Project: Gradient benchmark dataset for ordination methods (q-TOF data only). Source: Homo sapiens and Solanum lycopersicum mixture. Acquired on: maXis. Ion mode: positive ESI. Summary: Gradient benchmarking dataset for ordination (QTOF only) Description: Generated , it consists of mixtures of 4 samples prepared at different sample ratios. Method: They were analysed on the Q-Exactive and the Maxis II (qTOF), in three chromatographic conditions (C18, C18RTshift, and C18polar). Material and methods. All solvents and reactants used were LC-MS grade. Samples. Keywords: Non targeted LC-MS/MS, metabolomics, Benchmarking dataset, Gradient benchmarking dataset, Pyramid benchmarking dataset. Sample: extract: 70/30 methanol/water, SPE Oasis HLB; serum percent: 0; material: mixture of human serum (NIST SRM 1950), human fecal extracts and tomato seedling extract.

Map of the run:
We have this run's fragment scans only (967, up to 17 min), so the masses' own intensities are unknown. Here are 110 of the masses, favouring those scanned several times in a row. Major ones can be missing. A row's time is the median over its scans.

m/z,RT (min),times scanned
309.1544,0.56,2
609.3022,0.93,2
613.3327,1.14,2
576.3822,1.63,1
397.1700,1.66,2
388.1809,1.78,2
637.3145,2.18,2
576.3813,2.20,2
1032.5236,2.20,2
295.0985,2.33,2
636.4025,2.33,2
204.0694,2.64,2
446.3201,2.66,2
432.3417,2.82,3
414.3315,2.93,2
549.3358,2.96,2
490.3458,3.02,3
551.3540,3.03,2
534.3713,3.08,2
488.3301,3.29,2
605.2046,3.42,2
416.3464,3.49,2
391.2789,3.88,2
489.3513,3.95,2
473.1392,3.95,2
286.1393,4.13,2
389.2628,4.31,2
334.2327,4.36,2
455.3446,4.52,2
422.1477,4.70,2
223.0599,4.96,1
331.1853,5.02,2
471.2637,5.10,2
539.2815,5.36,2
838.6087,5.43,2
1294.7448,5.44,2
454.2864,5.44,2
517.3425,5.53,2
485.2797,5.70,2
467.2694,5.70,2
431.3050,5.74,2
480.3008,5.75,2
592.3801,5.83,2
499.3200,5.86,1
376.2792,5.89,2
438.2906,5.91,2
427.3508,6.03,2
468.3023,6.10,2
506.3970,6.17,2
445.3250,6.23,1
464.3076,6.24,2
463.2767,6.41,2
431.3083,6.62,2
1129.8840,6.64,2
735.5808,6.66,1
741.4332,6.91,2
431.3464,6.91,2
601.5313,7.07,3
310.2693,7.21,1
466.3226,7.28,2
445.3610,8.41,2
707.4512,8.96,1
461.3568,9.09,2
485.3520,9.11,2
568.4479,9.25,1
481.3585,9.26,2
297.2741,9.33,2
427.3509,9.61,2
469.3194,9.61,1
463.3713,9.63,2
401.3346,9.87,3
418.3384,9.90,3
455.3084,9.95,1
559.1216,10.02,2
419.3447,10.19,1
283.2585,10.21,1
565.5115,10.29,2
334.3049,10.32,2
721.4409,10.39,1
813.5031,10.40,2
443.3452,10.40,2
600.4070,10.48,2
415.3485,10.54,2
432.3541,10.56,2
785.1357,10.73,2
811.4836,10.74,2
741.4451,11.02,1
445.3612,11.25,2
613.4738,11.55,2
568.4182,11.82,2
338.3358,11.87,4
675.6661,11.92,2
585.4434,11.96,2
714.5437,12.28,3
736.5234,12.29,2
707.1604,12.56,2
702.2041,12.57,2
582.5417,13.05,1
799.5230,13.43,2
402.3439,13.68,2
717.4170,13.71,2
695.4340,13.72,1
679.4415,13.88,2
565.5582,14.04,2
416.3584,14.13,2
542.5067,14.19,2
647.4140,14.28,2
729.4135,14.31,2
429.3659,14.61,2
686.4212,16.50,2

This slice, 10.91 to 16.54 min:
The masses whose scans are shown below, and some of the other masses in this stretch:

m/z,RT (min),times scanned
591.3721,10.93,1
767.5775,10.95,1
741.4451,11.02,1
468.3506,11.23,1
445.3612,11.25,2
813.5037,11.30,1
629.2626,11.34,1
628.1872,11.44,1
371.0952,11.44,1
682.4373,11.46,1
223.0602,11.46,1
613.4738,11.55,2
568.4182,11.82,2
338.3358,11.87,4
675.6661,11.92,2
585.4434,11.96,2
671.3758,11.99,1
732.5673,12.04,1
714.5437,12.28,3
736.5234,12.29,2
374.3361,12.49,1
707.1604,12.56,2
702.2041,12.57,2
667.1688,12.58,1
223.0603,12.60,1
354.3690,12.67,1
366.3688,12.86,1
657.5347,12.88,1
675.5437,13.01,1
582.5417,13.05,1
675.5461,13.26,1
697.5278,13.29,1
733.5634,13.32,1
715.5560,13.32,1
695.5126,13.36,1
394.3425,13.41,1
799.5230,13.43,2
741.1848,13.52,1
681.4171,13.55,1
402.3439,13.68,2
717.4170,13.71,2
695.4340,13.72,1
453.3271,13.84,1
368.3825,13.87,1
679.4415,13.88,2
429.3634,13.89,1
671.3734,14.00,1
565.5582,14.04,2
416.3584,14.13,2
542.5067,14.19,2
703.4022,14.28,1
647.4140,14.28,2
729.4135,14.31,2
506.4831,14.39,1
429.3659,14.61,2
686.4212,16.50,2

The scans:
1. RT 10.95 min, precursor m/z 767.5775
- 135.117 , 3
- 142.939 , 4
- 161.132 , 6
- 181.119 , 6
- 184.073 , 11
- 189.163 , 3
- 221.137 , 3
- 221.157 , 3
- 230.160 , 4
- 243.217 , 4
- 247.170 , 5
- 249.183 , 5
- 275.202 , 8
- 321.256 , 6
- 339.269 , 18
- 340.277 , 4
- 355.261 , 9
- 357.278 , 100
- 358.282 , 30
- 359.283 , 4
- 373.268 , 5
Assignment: Fragments: 357.278 C24H37O2+, 355.261 C24H35O2+, 339.269 C24H35O+. C48H79O7+; most likely C48H78O7 as [M+H]+. No structure assigned.
Candidates for C48H78O7 [M+H]+, with the chance of each:
- CC(CCC(=O)OC1CCC2(C)C(C1)CC(O)C1C2CCC2(C)C(C(C)CCC(=O)O)CCC12)C1CCC2C3C(O)CC4CC(O)CCC4(C)C3CCC12C 0.12
- CC(CCC(=O)OC1CCC2(C)C(CCC3C2CC(O)C2(C)C(C(C)CCC(=O)O)CCC32)C1)C1CCC2C3CCC4CC(O)CCC4(C)C3CC(O)C12C 0.08
- CC(CCC(=O)O)C1CCC2C3C(O)CC4CC(OC(=O)CCC(C)C5CCC6C7CCC8CC(O)CCC8(C)C7CC(O)C56C)CCC4(C)C3CCC12C 0.03
- CC(CCC(=O)OC1CCC2(C)C(C1)CC(O)C1C2CCC2(C)C(C(C)CCC(=O)O)CCC12)C1CCC2C3CC(O)C4CC(O)CCC4(C)C3CCC12C 0.03
- CC(CCC(=O)OC1CC2CC(O)CCC2(C)C2CCC3(C)C(C(C)CCC(=O)O)CCC3C12)C1CCC2C3C(O)CC4CC(O)CCC4(C)C3CCC12C 0.03
- not listed 0.71

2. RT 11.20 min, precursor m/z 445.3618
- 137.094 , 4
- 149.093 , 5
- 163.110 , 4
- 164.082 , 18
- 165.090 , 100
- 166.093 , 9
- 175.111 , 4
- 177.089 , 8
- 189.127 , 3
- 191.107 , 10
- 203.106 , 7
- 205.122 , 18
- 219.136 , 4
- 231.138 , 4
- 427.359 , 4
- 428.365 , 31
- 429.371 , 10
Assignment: Assigned product ions: 205.122 C13H17O2+, 165.090 C10H13O2+. C29H49O3+; most likely C29H48O3 as [M+H]+. No structure assigned.
Candidates for C29H48O3 [M+H]+, with the chance of each:
- Cc1c(C)c2c(c(C)c1O)CC(=O)C(C)(CCCC(C)CCCC(C)CCCC(C)C)O2 0.17
- Cc1c(C)c2c(c(C)c1O)CCC(C)(CCCC(C)CCCC(C)CCCC1(C)CO1)O2 (in silico) 0.06
- not listed 0.77

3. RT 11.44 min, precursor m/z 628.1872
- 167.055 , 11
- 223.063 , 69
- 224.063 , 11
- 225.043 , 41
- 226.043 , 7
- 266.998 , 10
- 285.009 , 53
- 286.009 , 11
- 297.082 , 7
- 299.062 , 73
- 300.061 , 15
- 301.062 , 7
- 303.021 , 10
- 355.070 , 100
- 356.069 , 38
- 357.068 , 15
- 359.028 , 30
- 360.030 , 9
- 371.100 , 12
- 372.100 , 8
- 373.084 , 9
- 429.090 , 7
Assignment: Reads as siloxane background ion.

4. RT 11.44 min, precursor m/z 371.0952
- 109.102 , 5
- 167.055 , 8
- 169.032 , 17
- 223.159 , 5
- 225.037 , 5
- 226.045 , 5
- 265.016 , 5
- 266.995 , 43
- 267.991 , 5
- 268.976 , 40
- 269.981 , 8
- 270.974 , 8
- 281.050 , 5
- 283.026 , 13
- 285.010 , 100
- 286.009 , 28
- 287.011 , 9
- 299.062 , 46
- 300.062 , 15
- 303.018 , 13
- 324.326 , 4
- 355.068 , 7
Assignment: Reads as siloxane background ion.

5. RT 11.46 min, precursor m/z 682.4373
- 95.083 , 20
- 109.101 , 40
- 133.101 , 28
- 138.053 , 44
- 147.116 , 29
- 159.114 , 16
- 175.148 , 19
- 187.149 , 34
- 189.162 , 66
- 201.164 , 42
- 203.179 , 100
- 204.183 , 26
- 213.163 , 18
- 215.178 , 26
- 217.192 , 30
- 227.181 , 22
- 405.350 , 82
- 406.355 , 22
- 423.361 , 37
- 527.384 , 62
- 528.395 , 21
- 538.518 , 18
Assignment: Assigned product ions: 527.384 C37H51O2+, 405.350 C30H45+, 203.179 C15H23+, 189.162 C14H21+. Tentative composition C44H60NO5+.

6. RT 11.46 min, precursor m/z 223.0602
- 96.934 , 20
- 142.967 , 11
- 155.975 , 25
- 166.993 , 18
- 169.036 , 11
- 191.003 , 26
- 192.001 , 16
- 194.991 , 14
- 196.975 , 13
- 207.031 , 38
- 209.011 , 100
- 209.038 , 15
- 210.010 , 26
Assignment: Tentative composition C11H11O5+. May be an in-source fragment. Some main peaks are unassigned, so the spectrum may be mixed.

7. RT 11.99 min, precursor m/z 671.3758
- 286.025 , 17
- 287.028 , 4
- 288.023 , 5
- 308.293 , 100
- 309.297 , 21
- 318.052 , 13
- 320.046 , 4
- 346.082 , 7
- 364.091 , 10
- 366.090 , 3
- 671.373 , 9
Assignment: Tentative composition C38H56ClN2O6+.
Candidates for C38H55ClN2O6 [M+H]+, with the chance of each:
- CCCCCCCCC=CCCCCCCCC(=O)NCCOCc1nc(C)c(C(=O)OC)c(-c2ccccc2Cl)c1C(=O)OCC (in silico) 0.21
- not listed 0.79

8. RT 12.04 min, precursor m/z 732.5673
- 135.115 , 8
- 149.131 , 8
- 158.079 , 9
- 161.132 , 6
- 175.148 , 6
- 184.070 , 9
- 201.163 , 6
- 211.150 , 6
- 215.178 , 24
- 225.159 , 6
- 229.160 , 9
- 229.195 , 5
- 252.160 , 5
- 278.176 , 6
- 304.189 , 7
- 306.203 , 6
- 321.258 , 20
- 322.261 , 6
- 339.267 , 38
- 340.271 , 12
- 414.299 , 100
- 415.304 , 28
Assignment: Assigned ions: 414.299 C26H40NO3+, 339.267 C24H35O+, 215.178 C16H23+. C44H78NO7+; most likely C44H77NO7 as [M+H]+. No structure assigned.
Candidates for C44H77NO7 [M+H]+, with the chance of each:
- CCCCCCC(O)CCCCCCCCCCC(=O)OC1CCC2(C)C(CCC3C2CC(O)C2(C)C(C(C)CCC(=O)NCC(=O)O)CCC32)C1 (in silico) 0.16
- not listed 0.84

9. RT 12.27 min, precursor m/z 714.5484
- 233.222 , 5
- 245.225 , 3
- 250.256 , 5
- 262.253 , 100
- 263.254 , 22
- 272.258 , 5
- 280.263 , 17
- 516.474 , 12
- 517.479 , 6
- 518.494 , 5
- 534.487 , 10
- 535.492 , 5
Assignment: C40H76NO9+; most likely C40H75NO9 as [M+H]+. No structure assigned. Class: Sphingolipids.

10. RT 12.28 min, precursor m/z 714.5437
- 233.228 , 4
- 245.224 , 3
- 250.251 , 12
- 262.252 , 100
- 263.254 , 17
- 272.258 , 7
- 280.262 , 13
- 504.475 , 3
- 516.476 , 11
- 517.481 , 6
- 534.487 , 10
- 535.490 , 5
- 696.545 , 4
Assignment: C40H76NO9+; most likely C40H75NO9 as [M+H]+. No structure assigned. Class: Sphingolipids.

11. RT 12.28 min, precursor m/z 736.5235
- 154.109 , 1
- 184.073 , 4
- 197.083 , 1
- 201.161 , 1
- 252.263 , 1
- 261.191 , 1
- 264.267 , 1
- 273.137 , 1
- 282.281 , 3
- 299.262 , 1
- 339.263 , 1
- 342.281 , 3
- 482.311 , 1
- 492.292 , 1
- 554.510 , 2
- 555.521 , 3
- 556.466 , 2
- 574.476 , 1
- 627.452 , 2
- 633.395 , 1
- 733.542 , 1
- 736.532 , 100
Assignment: Appears at about the same time as scan 9, and the two masses fit one molecule, C40H75NO9, as [M+H]+ there and [M+Na]+ here. From this scan alone: Tentatively the lipid PC O-34:6 (C42H74NO7P, [M+H]+). This scan alone may not settle the call.

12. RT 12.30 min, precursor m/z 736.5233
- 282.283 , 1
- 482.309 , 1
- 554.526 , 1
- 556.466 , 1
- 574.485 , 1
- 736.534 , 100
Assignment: Comes out with scan 9, and together they fit one molecule, C40H75NO9, as [M+H]+ there and [M+Na]+ here. From this scan alone: Tentative composition C42H75NO7P+. This scan alone may not settle the call.

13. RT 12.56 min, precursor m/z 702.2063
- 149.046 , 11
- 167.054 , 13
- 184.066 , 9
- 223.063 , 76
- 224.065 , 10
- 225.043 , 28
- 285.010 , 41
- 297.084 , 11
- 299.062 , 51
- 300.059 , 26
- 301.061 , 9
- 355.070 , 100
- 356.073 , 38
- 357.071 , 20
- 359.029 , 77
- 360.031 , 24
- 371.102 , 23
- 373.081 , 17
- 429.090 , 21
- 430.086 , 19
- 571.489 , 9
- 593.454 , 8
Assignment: Reads as siloxane background ion.

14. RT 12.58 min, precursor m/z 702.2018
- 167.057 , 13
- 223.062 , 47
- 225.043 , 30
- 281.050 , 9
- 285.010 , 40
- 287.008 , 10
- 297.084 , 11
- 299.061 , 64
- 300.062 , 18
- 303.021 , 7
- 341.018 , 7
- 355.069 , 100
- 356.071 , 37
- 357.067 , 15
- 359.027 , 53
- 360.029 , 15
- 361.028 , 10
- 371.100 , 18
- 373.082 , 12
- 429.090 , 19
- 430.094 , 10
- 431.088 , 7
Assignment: Reads as siloxane background ion.

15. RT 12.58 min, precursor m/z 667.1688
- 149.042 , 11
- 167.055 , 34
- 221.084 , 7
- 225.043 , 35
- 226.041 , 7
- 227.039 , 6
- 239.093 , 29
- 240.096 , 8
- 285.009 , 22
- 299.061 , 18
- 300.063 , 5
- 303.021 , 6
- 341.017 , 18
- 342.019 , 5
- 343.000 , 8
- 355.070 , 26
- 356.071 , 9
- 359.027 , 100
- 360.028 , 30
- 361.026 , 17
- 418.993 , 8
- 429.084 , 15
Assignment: Reads as siloxane background ion.

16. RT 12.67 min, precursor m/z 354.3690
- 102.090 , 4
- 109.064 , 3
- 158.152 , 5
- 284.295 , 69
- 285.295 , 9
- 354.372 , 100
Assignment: Peaks explained: 284.295 C18H38NO+, 158.152 C9H20NO+, 102.090 C5H12NO+. C23H48NO+; most likely C23H47NO as [M+H]+. No structure assigned.

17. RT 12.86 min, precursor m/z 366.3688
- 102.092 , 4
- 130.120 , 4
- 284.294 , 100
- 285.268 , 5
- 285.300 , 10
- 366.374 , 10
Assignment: Tentatively N-cyclohexyloctadecanamide, CCCCCCCCCCCCCCCCCC(=O)NC1CCCCC1 or a related isomer (C24H47NO, [M+H]+).
Candidates for C24H47NO [M+H]+, with the chance of each:
- N-cyclohexyloctadecanamide, CCCCCCCCCCCCCCCCCC(=O)NC1CCCCC1 0.49
- not listed 0.51

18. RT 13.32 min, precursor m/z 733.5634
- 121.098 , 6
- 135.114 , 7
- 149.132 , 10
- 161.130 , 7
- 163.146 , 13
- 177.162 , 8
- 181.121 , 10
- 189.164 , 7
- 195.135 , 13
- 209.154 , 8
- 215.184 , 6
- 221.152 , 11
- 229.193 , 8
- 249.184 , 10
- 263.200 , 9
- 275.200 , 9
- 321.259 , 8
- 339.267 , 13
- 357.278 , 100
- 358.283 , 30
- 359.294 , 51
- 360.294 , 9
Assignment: Tentative composition C40H78NO10+. What was isolated is the M+1 isotope of that ion.

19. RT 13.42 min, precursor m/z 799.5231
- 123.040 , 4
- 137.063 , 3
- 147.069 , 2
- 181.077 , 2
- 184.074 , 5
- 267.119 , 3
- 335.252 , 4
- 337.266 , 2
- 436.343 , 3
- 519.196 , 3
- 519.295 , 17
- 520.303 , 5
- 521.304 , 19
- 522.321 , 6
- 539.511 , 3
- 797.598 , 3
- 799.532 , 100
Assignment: Tentatively the lipid PA 42:6 (C45H77O8P, [M+Na]+). Another ion of the same compound would help confirm this.

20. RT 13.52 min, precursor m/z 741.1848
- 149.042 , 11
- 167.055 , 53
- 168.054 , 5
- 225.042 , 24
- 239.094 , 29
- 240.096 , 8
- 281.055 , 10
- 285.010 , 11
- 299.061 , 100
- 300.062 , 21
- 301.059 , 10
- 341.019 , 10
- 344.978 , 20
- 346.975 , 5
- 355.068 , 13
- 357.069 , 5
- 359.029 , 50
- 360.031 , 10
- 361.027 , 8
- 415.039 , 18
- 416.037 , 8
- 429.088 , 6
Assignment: Reads as siloxane background ion.

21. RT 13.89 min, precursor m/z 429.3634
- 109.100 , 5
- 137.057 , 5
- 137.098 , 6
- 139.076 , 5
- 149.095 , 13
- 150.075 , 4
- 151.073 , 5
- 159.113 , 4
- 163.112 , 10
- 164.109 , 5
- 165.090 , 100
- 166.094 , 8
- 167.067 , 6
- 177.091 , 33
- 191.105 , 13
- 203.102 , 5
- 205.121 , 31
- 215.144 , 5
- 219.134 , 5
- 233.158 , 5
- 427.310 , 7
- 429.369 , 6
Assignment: Tentative composition C29H47O2+. What was isolated is the M+2 isotope of that ion.

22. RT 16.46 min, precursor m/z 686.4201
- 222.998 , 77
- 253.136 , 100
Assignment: Tentative composition C44H57NNaO4+. Another ion of the same compound would help confirm this.

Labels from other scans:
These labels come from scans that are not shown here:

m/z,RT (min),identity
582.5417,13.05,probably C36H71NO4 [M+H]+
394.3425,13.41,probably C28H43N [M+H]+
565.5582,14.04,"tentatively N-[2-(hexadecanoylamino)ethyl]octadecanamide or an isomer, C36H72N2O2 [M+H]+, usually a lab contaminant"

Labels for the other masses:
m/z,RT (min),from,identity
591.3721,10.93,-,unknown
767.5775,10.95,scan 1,probably C48H78O7 [M+H]+
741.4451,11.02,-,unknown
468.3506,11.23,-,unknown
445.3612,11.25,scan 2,probably C29H48O3 [M+H]+
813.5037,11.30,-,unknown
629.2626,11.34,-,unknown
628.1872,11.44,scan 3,probably a siloxane background ion
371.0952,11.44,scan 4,probably a siloxane background ion
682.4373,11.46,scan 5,tentatively C44H60NO5+
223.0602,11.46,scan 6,tentatively C11H11O5+ (the spectrum may be mixed)
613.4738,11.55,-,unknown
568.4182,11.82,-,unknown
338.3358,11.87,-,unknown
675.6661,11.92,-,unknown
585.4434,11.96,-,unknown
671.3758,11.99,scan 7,tentatively C38H56ClN2O6+
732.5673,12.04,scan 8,probably C44H77NO7 [M+H]+
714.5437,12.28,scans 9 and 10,probably C40H75NO9 [M+H]+
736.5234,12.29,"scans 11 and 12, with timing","tentatively PC O-34:6, C42H74NO7P [M+H]+, though it may just be [M+Na]+ of the molecule that gives 714.5437 (C40H75NO9)"
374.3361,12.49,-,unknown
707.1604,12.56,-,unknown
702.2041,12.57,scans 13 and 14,probably a siloxane background ion
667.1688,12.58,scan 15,probably a siloxane background ion
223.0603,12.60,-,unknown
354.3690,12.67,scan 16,probably C23H47NO [M+H]+
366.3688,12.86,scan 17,"tentatively N-cyclohexyloctadecanamide or an isomer, C24H47NO [M+H]+, usually a lab contaminant"
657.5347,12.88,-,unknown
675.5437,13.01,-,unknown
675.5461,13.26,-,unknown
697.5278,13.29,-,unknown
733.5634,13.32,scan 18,perhaps an isotope peak of C40H78NO10+
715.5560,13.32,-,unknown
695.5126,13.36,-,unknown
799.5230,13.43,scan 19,"tentatively PA 42:6, C45H77O8P [M+Na]+"
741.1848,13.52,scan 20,probably a siloxane background ion
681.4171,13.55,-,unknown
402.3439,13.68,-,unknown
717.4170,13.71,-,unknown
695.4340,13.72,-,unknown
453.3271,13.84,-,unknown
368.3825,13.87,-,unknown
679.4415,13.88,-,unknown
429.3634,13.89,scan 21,perhaps an isotope peak of C29H47O2+
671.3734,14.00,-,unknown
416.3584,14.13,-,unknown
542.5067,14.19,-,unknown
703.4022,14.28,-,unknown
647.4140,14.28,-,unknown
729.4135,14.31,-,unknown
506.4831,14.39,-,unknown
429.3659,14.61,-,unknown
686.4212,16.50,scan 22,tentatively C44H57NNaO4+